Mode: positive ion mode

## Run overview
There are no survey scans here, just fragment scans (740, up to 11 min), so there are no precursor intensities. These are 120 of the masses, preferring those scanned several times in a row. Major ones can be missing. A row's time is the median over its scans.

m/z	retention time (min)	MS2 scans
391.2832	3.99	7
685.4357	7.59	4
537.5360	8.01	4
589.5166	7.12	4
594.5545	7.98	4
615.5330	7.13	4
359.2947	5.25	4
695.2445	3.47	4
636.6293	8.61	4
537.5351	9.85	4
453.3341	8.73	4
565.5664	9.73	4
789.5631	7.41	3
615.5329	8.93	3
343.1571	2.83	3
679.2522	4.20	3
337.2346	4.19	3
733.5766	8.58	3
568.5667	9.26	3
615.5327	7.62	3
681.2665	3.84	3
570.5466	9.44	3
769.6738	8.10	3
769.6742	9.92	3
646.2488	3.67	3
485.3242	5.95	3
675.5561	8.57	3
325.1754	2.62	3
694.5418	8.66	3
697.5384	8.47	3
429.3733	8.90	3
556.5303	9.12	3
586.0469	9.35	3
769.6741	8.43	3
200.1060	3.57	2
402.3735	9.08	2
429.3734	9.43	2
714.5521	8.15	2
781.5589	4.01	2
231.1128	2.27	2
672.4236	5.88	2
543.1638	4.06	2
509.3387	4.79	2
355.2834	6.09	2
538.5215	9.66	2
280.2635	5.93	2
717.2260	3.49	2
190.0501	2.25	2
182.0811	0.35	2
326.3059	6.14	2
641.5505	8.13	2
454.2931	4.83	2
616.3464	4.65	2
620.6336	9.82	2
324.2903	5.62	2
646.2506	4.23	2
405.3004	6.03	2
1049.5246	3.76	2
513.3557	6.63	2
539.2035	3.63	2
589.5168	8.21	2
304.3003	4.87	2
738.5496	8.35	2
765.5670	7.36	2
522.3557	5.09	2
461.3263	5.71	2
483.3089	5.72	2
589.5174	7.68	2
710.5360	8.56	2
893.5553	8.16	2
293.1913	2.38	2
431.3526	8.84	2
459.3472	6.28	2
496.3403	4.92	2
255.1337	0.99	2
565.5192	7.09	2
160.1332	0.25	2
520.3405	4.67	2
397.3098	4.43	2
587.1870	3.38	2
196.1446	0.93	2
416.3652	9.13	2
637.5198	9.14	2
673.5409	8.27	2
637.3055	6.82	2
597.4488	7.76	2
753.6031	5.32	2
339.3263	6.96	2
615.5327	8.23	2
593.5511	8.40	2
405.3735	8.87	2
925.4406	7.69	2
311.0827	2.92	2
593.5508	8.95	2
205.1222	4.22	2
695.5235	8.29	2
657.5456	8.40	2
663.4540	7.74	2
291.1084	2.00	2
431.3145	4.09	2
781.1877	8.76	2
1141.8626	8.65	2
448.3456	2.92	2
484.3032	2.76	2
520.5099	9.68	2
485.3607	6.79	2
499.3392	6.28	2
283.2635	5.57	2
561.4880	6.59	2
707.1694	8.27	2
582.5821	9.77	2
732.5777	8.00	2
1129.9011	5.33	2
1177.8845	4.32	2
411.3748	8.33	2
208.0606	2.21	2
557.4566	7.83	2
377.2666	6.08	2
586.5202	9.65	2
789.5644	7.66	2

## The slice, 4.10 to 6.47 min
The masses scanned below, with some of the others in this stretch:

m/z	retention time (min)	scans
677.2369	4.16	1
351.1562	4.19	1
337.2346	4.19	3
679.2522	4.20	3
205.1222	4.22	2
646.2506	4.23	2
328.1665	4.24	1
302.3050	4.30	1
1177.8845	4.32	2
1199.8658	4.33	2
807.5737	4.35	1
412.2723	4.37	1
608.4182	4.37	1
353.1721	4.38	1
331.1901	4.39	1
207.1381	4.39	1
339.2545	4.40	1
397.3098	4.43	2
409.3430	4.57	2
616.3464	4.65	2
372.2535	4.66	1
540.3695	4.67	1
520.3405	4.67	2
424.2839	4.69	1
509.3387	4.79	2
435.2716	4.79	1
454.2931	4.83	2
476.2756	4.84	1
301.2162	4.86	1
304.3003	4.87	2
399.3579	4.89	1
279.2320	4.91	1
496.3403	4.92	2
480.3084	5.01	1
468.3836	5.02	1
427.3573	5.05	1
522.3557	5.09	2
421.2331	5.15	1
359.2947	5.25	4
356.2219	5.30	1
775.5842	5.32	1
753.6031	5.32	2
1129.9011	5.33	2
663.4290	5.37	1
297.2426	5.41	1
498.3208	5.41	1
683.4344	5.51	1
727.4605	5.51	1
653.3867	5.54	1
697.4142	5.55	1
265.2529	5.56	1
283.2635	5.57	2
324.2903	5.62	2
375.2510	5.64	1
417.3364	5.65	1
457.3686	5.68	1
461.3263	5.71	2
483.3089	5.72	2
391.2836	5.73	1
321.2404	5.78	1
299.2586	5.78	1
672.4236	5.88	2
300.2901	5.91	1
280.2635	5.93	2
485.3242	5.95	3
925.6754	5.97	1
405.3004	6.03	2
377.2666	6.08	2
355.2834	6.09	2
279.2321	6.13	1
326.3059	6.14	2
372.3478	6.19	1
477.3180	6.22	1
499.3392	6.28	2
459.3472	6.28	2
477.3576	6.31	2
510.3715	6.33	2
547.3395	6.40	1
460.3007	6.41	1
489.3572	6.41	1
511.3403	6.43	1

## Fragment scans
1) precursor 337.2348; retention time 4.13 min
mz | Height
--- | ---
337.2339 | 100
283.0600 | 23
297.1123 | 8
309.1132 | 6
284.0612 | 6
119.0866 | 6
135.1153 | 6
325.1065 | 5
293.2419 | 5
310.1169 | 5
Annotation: Tentative composition C18H34NaO4+.

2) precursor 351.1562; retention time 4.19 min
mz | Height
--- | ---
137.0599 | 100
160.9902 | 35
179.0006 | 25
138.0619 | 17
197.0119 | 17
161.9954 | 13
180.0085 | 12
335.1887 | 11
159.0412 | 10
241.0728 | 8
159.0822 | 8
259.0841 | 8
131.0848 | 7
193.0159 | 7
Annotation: Ion C20H24NaO4+, likely [M+Na]+ of C20H24O4; structure open. Some main peaks are unassigned, so the spectrum may be mixed.

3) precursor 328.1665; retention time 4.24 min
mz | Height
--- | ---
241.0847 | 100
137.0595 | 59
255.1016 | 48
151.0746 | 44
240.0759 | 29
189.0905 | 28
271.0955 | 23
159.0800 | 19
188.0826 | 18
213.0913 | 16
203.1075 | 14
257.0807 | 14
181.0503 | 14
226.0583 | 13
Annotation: Reads as calcium adduct ion (CaC14H28N2O4+).

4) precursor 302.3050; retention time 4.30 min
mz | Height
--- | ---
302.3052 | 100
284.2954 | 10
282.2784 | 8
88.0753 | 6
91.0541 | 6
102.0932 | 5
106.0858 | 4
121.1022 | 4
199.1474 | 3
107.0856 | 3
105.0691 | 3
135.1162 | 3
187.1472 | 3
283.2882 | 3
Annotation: Composition C18H40NO2+; not identified further.

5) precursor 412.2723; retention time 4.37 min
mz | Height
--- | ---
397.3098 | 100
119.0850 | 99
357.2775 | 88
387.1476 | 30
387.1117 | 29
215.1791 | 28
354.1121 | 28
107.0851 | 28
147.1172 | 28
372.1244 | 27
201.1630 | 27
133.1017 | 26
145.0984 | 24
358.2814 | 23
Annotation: Low-mass fragments fit 147.1172 C11H15+, 133.1017 C10H13+, 119.0850 C9H11+, 107.0851 C8H11+.

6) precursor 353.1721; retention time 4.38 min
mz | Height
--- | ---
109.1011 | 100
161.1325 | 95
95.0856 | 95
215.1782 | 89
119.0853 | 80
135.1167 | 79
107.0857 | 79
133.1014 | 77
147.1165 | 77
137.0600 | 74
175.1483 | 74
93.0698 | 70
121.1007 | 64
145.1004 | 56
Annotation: Tentative composition C20H26NaO4+.
Annotated peaks:
- 93.0698 C7H9+
- 95.0856 C7H11+
- 107.0857 C8H11+
- 109.1011 C8H13+
- 119.0853 C9H11+
- 121.1007 C9H13+
- 133.1014 C10H13+
- 135.1167 C10H15+
- 137.0600 C8H9O2+
- 145.1004 C11H13+
- 147.1165 C11H15+
- 161.1325 C12H17+
- 175.1483 C13H19+

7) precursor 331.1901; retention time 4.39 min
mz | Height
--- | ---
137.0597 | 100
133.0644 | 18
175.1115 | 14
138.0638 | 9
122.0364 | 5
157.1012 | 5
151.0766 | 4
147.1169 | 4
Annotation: [M+H]+ of C20H26O4, probably dihydroguaiaretic acid, COc1cc(CC(C)C(C)Cc2ccc(O)c(OC)c2)ccc1O. Likely class: Dibenzylbutane lignans.
Chance of each structure for C20H26O4 [M+H]+:
- dihydroguaiaretic acid, COc1cc(CC(C)C(C)Cc2ccc(O)c(OC)c2)ccc1O, p=0.73
- not listed, p=0.27
Annotated peaks:
- 133.0644 C9H9O+
- 137.0597 C8H9O2+ from *Cc1ccc(O)c(OC)c1
- 147.1169 C11H15+
- 157.1012 C12H13+
- 175.1115 C12H15O+

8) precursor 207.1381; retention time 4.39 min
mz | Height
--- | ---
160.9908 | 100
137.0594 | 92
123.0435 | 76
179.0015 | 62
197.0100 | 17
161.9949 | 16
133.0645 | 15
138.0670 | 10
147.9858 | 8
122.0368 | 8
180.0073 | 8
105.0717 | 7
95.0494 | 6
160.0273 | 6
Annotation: Tentative composition C13H19O2+. The call may need more than this one scan. Some main peaks are unassigned, so the spectrum may be mixed.

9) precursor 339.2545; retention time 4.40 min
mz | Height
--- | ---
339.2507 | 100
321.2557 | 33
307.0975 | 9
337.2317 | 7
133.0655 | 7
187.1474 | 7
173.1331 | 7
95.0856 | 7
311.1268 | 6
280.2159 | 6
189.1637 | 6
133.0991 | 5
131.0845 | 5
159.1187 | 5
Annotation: Low-mass fragments fit 95.0856 C7H11+.

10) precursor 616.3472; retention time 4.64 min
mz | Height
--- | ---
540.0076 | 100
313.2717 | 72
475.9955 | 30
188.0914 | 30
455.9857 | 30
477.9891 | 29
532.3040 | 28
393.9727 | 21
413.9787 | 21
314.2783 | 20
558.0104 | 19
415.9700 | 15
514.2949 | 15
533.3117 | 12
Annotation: Ion C27H55NO12P+, likely [M+H]+ of C27H54NO12P; structure open. Some main peaks are unassigned, so the spectrum may be mixed.

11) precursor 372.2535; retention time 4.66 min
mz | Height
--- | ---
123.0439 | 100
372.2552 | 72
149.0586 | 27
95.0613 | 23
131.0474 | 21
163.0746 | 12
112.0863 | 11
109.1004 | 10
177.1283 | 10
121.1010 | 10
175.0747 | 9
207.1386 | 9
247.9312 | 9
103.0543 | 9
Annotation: Tentative composition C23H34NO3+.
Annotated peaks:
- 103.0543 C8H7+
- 109.1004 C8H13+
- 121.1010 C9H13+
- 123.0439 C7H7O2+
- 163.0746 C10H11O2+
- 175.0747 C11H11O2+
- 177.1283 C12H17O+
- 207.1386 C13H19O2+
- 372.2552 precursor

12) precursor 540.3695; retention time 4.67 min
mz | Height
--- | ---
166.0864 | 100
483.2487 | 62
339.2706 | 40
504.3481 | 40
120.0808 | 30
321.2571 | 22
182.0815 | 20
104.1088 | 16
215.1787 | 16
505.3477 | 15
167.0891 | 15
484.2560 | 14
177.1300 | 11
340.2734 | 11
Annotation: [M+H]+ of C33H49NO5; probably Phe-DCA, CC(CCC(=O)NC(Cc1ccccc1)C(=O)O)C1CCC2C3CCC4CC(O)CCC4(C)C3CC(O)C12C or a near isomer. Likely class: Steroids and steroid derivatives.
Chance of each structure for C33H49NO5 [M+H]+:
- Phe-DCA, CC(CCC(=O)NC(Cc1ccccc1)C(=O)O)C1CCC2C3CCC4CC(O)CCC4(C)C3CC(O)C12C, p=0.15
- not listed, p=0.85
Annotated peaks:
- 120.0808 C8H10N+
- 166.0864 C9H12NO2+
- 182.0815 C9H12NO3+
- 215.1787 C16H23+
- 321.2571 C24H33+
- 504.3481 C33H46NO3+ loss of 2 H2O

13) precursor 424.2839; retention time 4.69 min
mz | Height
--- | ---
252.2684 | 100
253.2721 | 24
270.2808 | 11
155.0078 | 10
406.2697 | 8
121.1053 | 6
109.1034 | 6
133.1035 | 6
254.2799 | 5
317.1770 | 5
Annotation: Candidate ion formulas, none certain: C20H43NO6P+ 0.78. The first would be C20H42NO6P as [M+H]+. Under C20H43NO6P+: assigned ions: 406.2697 C20H41NO5P+, 270.2808 C17H36NO+, 252.2684 C17H34N+.

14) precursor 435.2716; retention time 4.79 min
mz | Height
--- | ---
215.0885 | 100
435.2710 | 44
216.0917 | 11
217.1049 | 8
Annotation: Candidate ion formulas, none certain: C23H40NaO6+ 0.20.

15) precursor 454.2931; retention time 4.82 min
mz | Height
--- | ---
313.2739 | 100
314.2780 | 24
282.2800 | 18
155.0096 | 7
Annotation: Level 3: LPE 16:0 | C21H44NO7P | [M+H]+. The spectrum gives chain length, not branching or attachment site.
Annotated peaks:
- 155.0096 C3H8O5P+
- 282.2800 C18H36NO+
- 313.2739 C19H37O3+

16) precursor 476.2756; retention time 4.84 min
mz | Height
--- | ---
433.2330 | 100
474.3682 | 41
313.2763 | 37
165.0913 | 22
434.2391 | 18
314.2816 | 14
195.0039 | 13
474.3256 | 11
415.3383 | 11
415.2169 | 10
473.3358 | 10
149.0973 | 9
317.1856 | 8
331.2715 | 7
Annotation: Elutes with scan 15, and together they fit one molecule, C21H44NO7P, as [M+H]+ there and [M+Na]+ here. A weak lead: LPE 16:0, C21H44NO7P, [M+Na]+.
Annotated peaks:
- 165.0913 C10H13O2+
- 195.0039 C3H9NaO6P+
- 433.2330 C19H39NaO7P+ loss of C2H5N

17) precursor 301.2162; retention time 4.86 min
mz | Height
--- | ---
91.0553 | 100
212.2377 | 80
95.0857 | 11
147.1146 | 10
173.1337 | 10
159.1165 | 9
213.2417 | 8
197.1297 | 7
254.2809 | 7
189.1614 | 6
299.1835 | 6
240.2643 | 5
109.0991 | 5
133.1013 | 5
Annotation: Composition C20H29O2+; not identified further. A better scan would help confirm this.

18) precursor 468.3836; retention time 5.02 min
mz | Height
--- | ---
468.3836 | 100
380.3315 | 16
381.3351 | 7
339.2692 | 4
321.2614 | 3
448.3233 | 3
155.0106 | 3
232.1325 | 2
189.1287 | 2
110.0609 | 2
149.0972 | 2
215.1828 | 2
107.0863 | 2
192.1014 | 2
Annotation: Tentative composition C31H50NO2+.
Annotated peaks:
- 107.0863 C8H11+
- 110.0609 C6H8NO+
- 192.1014 C11H14NO2+
- 232.1325 C14H18NO2+
- 339.2692 C24H35O+
- 380.3315 C27H42N+ loss of C4H8O2
- 468.3836 precursor

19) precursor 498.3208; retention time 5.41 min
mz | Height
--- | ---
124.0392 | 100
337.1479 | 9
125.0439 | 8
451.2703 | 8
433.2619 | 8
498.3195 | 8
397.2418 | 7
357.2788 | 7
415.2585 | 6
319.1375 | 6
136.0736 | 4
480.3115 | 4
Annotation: Ion C30H44NO5+, likely [M+H]+ of C30H43NO5; structure open. Likely class: Steroids and steroid derivatives.
Chance of each structure for C30H43NO5 [M+H]+:
- CC(CCC(=O)O)C1CCC2C3C(O)CC4CC(OC(=O)c5ccncc5)CCC4(C)C3CCC12C (in silico), p=0.10
- CC(CCC(=O)O)C1CCC2C3C(O)CC4CC(OC(=O)c5cccnc5)CCC4(C)C3CCC12C (in silico), p=0.07
- CC(CCC(=O)O)C1CCC2C3CCC4CC(OC(=O)c5ccncc5)CCC4(C)C3CC(O)C12C (in silico), p=0.04
- not listed, p=0.79
Annotated peaks:
- 124.0392 C6H6NO2+
- 357.2788 C24H37O2+
- 480.3115 C30H42NO4+ loss of H2O
- 498.3195 precursor

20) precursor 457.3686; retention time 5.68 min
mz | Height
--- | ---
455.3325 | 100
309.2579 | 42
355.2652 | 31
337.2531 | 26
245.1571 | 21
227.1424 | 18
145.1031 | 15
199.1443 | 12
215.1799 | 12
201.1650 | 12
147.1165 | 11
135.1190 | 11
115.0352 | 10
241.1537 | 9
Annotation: Composition C30H49O3+; not identified further. Some main peaks are unassigned, so the spectrum may be mixed.

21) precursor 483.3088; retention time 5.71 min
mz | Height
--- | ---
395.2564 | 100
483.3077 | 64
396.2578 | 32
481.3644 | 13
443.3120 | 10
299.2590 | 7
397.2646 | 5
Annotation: Ion C28H44NaO5+, likely [M+Na]+ of C28H44O5; structure open. Another ion of the same compound would help confirm this.
Annotated peaks:
- 299.2590 C18H35O3+
- 483.3077 precursor

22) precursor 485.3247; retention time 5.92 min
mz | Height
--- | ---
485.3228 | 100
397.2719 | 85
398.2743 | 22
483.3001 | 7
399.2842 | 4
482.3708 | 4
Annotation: Ion C28H46NaO5+, likely [M+Na]+ of C28H46O5; structure open.
Chance of each structure for C28H46O5 [M+Na]+:
- CCCC(=O)OC1CCC2(C)C(C1)CC(O)C1C2CCC2(C)C(C(C)CCC(=O)O)CCC12 (in silico), p=0.06
- CC(CCC(=O)OCC=CCO)C1CCC2C3CCC4CC(O)CCC4(C)C3CC(O)C12C, p=0.04
- CCCC(=O)OC1CCC2(C)C(CCC3C2CC(O)C2(C)C(C(C)CCC(=O)O)CCC32)C1 (in silico), p=0.04
- not listed, p=0.86

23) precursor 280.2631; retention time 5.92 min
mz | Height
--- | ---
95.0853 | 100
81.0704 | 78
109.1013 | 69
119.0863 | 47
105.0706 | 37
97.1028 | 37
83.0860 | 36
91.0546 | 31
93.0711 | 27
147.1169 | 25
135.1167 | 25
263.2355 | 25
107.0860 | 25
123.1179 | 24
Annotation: A weak lead: FA 18:2 amide, C18H33NO, [M+H]+.
Annotated peaks:
- 81.0704 C6H9+
- 83.0860 C6H11+
- 91.0546 C7H7+
- 95.0853 C7H11+
- 105.0706 C8H9+
- 107.0860 C8H11+
- 109.1013 C8H13+
- 119.0863 C9H11+
- 123.1179 C9H15+
- 135.1167 C10H15+
- 147.1169 C11H15+
- 263.2355 C18H31O+ loss of NH3

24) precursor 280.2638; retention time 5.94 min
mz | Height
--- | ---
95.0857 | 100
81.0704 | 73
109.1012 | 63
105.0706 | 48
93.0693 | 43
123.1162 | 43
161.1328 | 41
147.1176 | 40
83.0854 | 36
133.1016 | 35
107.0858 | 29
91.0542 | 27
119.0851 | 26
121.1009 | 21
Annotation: A weak lead: FA 18:2 amide, C18H33NO, [M+H]+.
Annotated peaks:
- 81.0704 C6H9+
- 83.0854 C6H11+
- 91.0542 C7H7+
- 93.0693 C7H9+
- 95.0857 C7H11+
- 105.0706 C8H9+
- 107.0858 C8H11+
- 109.1012 C8H13+
- 119.0851 C9H11+
- 121.1009 C9H13+
- 123.1162 C9H15+
- 133.1016 C10H13+
- 147.1176 C11H15+

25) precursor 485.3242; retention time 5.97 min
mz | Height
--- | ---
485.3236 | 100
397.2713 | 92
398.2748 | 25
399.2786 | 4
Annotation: Ion C28H46NaO5+, likely [M+Na]+ of C28H46O5; structure open.
Chance of each structure for C28H46O5 [M+Na]+:
- CCCC(=O)OC1CCC2(C)C(C1)CC(O)C1C2CCC2(C)C(C(C)CCC(=O)O)CCC12 (in silico), p=0.06
- CC(CCC(=O)OCC=CCO)C1CCC2C3CCC4CC(O)CCC4(C)C3CC(O)C12C, p=0.04
- CCCC(=O)OC1CCC2(C)C(CCC3C2CC(O)C2(C)C(C(C)CCC(=O)O)CCC32)C1 (in silico), p=0.04
- not listed, p=0.86

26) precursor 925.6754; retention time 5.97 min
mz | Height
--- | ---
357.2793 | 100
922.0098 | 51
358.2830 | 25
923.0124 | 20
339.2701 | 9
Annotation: Tentative composition C56H93O10+.
Chance of each structure for C28H46O5 [2M+H]+:
- CC(CCC(=O)OCC=CCO)C1CCC2C3CCC4CC(O)CCC4(C)C3CC(O)C12C, p=0.25
- CCCC(=O)OC1CCC2(C)C(C1)CC(O)C1C2CCC2(C)C(C(C)CCC(=O)O)CCC12 (in silico), p=0.07
- CC(C)C(=O)OC1CCC2(C)C(CCC3C2CC(O)C2(C)C(C(C)CCC(=O)O)CCC32)C1, p=0.06
- CC(CCC(=O)O)C1CCC2C3C(O)CC4CC(OCC=CCO)CCC4(C)C3CCC12C, p=0.04
- not listed, p=0.58
Annotated peaks:
- 339.2701 C24H35O+
- 357.2793 C24H37O2+

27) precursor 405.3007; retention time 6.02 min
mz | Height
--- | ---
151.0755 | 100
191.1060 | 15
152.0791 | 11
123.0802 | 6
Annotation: [M+H]+ of C25H40O4; probably 11'-Carboxy-gamma-chromanol, Cc1c(O)cc2c(c1C)OC(C)(CCCC(C)CCCC(C)CCC(=O)O)CC2 or a near isomer. Likely class: Prenol lipids.
Annotated peaks:
- 123.0802 C8H11O+
- 151.0755 C9H11O2+
- 191.1060 C12H15O2+

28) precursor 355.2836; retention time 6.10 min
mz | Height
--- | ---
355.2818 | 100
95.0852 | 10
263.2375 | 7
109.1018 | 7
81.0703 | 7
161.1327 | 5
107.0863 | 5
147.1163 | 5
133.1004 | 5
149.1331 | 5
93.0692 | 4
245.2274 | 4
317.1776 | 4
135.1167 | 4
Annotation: Ion C21H39O4+, likely [M+H]+ of C21H38O4; structure open.
Annotated peaks:
- 81.0703 C6H9+
- 93.0692 C7H9+
- 95.0852 C7H11+
- 107.0863 C8H11+
- 109.1018 C8H13+
- 133.1004 C10H13+
- 135.1167 C10H15+
- 147.1163 C11H15+
- 149.1331 C11H17+
- 161.1327 C12H17+
- 245.2274 C18H29+
- 263.2375 C18H31O+ loss of C3H8O3
- 355.2818 precursor

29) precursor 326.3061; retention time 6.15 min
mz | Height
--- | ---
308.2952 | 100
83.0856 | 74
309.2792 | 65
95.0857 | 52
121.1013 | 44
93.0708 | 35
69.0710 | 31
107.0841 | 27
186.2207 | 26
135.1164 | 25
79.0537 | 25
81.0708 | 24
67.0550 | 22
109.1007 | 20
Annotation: A weak lead: NAE 18:1, C20H39NO2, [M+H]+.
Annotated peaks:
- 67.0550 C5H7+
- 79.0537 C6H7+
- 81.0708 C6H9+
- 83.0856 C6H11+
- 93.0708 C7H9+
- 95.0857 C7H11+
- 109.1007 C8H13+
- 121.1013 C9H13+
- 135.1164 C10H15+
- 186.2207 C12H28N+
- 308.2952 C20H38NO+ loss of H2O
- 309.2792 C20H37O2+ loss of NH3

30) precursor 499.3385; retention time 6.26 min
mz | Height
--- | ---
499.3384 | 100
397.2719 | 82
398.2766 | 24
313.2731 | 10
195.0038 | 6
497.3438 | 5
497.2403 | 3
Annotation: Ion C29H48NaO5+, likely [M+Na]+ of C29H48O5; structure open. Likely class: Steroids and steroid derivatives. Another ion of the same compound would help confirm this.
Annotated peaks:
- 313.2731 C19H37O3+
- 499.3384 precursor

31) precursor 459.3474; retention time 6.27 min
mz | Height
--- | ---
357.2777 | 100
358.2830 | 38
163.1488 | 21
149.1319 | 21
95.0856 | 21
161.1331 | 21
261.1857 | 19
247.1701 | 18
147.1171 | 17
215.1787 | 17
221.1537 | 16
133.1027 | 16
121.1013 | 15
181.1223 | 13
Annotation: Tentative composition C29H47O4+.
Annotated peaks:
- 95.0856 C7H11+
- 121.1013 C9H13+
- 147.1171 C11H15+
- 149.1319 C11H17+
- 161.1331 C12H17+
- 163.1488 C12H19+
- 181.1223 C11H17O2+
- 215.1787 C16H23+
- 221.1537 C14H21O2+
- 247.1701 C16H23O2+
- 261.1857 C17H25O2+
- 357.2777 C24H37O2+

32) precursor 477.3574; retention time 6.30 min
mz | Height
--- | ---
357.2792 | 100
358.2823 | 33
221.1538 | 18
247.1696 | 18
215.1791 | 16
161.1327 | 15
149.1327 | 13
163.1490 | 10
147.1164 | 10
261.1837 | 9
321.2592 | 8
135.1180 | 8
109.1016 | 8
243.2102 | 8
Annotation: Appears at about the same time as scan 30, and together they fit one molecule, C29H48O5, as [M+Na]+ there and [M+H]+ here. So this ion is probably C29H49O5+.
Chance of each structure for C29H48O5 [M+H]+:
- CC(C)CC(=O)OC1CCC2(C)C(CCC3C2CC(O)C2(C)C(C(C)CCC(=O)O)CCC32)C1 (in silico), p=0.07
- CC(CCC(=O)O)C1CCC2C3CCC4CC(OC(=O)C(C)(C)C)CCC4(C)C3CC(O)C12C, p=0.06
- CC(CCC(=O)OC1CCCCO1)C1CCC2C3CCC4CC(O)CCC4(C)C3CC(O)C12C, p=0.05
- CCC(C)C(=O)OC1CCC2(C)C(CCC3C2CC(O)C2(C)C(C(C)CCC(=O)O)CCC32)C1 (in silico), p=0.03
- not listed, p=0.79
Annotated peaks:
- 109.1016 C8H13+
- 147.1164 C11H15+
- 149.1327 C11H17+
- 161.1327 C12H17+
- 163.1490 C12H19+
- 215.1791 C16H23+
- 221.1538 C14H21O2+
- 243.2102 C18H27+
- 247.1696 C16H23O2+
- 261.1837 C17H25O2+
- 357.2792 C24H37O2+

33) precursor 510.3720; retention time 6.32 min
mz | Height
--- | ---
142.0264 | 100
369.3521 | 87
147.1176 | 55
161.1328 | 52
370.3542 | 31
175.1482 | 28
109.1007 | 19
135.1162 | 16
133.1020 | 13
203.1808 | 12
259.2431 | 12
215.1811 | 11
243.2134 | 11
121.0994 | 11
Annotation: C29H52NO4P, [M+H]+, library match (level 2). SMILES CC(C)CCCC(C)C1CCC2C3CC=C4CC(OP(=O)(O)OCCN)CCC4(C)C3CCC12C.
Annotated peaks:
- 109.1007 C8H13+
- 133.1020 C10H13+
- 135.1162 C10H15+
- 142.0264 C2H9NO4P+
- 147.1176 C11H15+
- 161.1328 C12H17+
- 175.1482 C13H19+
- 259.2431 C19H31+
- 369.3521 C27H45+ from *C1CCC2(C)C(=CCC3C2CCC2(C)C(C(C)CCCC(C)C)CCC32)C1

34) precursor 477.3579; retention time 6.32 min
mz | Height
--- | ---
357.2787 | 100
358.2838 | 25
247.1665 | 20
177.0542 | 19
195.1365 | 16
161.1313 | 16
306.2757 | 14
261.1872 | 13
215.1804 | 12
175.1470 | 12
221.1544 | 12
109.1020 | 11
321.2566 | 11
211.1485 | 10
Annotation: Elutes with scan 30, and together they fit one molecule, C29H48O5, as [M+Na]+ there and [M+H]+ here. The ion is then C29H49O5+.
Chance of each structure for C29H48O5 [M+H]+:
- CC(C)CC(=O)OC1CCC2(C)C(CCC3C2CC(O)C2(C)C(C(C)CCC(=O)O)CCC32)C1 (in silico), p=0.07
- CC(CCC(=O)O)C1CCC2C3CCC4CC(OC(=O)C(C)(C)C)CCC4(C)C3CC(O)C12C, p=0.06
- CC(CCC(=O)OC1CCCCO1)C1CCC2C3CCC4CC(O)CCC4(C)C3CC(O)C12C, p=0.05
- CCC(C)C(=O)OC1CCC2(C)C(CCC3C2CC(O)C2(C)C(C(C)CCC(=O)O)CCC32)C1 (in silico), p=0.03
- not listed, p=0.79
Annotated peaks:
- 109.1020 C8H13+
- 175.1470 C13H19+
- 177.0542 C10H9O3+
- 211.1485 C16H19+
- 215.1804 C16H23+
- 221.1544 C14H21O2+
- 357.2787 C24H37O2+

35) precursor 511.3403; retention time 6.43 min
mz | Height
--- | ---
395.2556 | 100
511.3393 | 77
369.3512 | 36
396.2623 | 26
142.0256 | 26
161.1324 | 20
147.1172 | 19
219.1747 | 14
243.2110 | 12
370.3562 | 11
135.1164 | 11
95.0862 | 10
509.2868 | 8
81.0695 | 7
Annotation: Tentative composition C30H48NaO5+.
Chance of each structure for C30H48O5 [M+Na]+:
- CCCC(C)=CC1CC2C=CC(C)C(CCC3CC(O)CC(=O)O3)C2C(OC(=O)C(C)(C)CC)C1, p=0.10
- CCCCC=CC1CC2C=CC(C)C(CCC3CC(O)CC(=O)O3)C2C(OC(=O)C(C)(C)CC)C1, p=0.04
- not listed, p=0.86
Annotated peaks:
- 81.0695 C6H9+
- 95.0862 C7H11+
- 135.1164 C10H15+
- 142.0256 C6H6O4+•
- 147.1172 C11H15+
- 161.1324 C12H17+
- 219.1747 C15H23O+
- 243.2110 C18H27+
- 395.2556 C24H36NaO3+
- 396.2623 C24H37NaO3+•
- 511.3393 precursor

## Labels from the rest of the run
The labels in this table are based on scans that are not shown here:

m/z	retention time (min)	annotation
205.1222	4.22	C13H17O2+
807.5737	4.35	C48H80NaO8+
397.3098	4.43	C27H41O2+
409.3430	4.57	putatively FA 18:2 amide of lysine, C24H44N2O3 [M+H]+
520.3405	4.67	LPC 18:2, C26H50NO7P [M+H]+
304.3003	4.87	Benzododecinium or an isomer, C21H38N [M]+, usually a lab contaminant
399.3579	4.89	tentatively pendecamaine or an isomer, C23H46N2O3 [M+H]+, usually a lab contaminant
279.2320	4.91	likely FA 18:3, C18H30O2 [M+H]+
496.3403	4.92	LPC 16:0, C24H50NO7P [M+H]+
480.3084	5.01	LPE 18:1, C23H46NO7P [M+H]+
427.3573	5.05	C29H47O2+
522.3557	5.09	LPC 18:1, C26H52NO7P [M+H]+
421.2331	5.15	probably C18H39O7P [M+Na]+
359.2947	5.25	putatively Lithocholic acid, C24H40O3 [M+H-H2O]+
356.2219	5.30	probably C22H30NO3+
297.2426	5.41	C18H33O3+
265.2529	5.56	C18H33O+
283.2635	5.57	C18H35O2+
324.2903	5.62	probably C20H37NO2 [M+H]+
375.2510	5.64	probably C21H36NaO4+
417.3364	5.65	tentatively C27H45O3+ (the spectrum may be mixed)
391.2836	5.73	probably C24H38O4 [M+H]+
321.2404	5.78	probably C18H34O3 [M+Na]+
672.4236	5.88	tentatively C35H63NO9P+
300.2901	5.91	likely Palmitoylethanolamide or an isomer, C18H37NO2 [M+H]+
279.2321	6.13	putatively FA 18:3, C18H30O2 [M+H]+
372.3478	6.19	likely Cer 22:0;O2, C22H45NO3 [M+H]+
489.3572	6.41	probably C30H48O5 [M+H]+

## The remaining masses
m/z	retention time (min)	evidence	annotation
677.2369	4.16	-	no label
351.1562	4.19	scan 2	probably C20H24O4 [M+Na]+ (the spectrum may be mixed)
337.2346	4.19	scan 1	tentatively C18H34NaO4+
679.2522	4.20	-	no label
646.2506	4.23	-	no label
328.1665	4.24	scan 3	probably a calcium adduct ion
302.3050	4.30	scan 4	probably C18H40NO2+
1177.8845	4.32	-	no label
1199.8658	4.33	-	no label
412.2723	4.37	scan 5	no label
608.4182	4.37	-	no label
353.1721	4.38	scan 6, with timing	probably [M+Na]+ of the molecule that gives 331.1901 (likely dihydroguaiaretic acid)
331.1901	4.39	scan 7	likely dihydroguaiaretic acid, C20H26O4 [M+H]+
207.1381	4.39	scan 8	tentatively C13H19O2+ (the spectrum may be mixed)
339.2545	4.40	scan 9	no label
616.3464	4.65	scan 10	probably C27H54NO12P [M+H]+ (the spectrum may be mixed)
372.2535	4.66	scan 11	tentatively C23H34NO3+
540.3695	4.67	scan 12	likely Phe-DCA or an isomer, C33H49NO5 [M+H]+
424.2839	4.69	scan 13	no label
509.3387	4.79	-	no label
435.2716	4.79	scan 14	no label
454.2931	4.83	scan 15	LPE 16:0, C21H44NO7P [M+H]+
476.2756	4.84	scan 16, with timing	probably [M+Na]+ of the molecule that gives 454.2931 (LPE 16:0)
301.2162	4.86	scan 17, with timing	probably C20H29O2+, though it may just be [M+Na]+ of the molecule that gives 279.2320 (likely FA 18:3)
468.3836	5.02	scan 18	tentatively C31H50NO2+
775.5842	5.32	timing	probably [2M+Na]+ of the molecule that gives 359.2947 (putatively Lithocholic acid)
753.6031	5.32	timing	probably [2M+H]+ of the molecule that gives 359.2947 (putatively Lithocholic acid)
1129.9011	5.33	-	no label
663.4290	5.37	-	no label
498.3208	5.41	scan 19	probably C30H43NO5 [M+H]+
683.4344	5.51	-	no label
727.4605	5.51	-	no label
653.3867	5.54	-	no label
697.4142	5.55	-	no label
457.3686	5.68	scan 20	probably C30H49O3+ (the spectrum may be mixed)
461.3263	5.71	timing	probably [M+H]+ of the molecule that gives 483.3089 (C28H44O5)
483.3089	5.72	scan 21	probably C28H44O5 [M+Na]+
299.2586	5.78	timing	probably [M+H]+ of the molecule that gives 321.2404 (C18H34O3)
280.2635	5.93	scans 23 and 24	tentatively FA 18:2 amide, C18H33NO [M+H]+
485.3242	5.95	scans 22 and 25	probably C28H46O5 [M+Na]+
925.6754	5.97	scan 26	tentatively C56H93O10+
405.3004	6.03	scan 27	likely 11'-Carboxy-gamma-chromanol or an isomer, C25H40O4 [M+H]+
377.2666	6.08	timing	probably [M+Na]+ of the molecule that gives 355.2834 (C21H38O4)
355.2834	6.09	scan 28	probably C21H38O4 [M+H]+
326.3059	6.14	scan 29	tentatively NAE 18:1, C20H39NO2 [M+H]+
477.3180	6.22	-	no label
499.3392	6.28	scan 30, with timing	probably [M+Na]+ of the molecule that gives 477.3576 (C29H48O5)
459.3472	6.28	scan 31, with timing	probably [M+H-H2O]+ of the molecule that gives 477.3576 (C29H48O5)
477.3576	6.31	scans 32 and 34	probably C29H48O5 [M+H]+
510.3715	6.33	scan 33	putatively CC(C)CCCC(C)C1CCC2C3CC=C4CC(OP(=O)(O)OCCN)CCC4(C)C3CCC12C, C29H52NO4P [M+H]+
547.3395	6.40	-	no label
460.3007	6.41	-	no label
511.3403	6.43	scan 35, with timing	probably [M+Na]+ of the molecule that gives 489.3572 (C30H48O5)

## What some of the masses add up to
- At 4.39 min, 2 masses probably come from one molecule, likely dihydroguaiaretic acid (C20H26O4): 331.1901 [M+H]+ and 353.1721 [M+Na]+.
- At 4.83 min, 2 masses probably come from one molecule, LPE 16:0 (C21H44NO7P): 454.2931 [M+H]+ and 476.2756 [M+Na]+.
- At 5.25 min, 3 masses probably come from one molecule, putatively Lithocholic acid (C24H40O3): 359.2947 [M+H-H2O]+, 753.6031 [2M+H]+ and 775.5842 [2M+Na]+.
- At 5.72 min, 2 masses probably come from one molecule, C28H44O5: 483.3089 [M+Na]+ and 461.3263 [M+H]+.
- At 5.78 min, 2 masses probably come from one molecule, C18H34O3: 321.2404 [M+Na]+ and 299.2586 [M+H]+.
- At 6.09 min, 2 masses probably come from one molecule, C21H38O4: 355.2834 [M+H]+ and 377.2666 [M+Na]+.
- At 6.31 min, 3 masses probably come from one molecule, C29H48O5: 477.3576 [M+H]+, 499.3392 [M+Na]+ and 459.3472 [M+H-H2O]+.
- At 6.41 min, 2 masses probably come from one molecule, C30H48O5: 489.3572 [M+H]+ and 511.3403 [M+Na]+.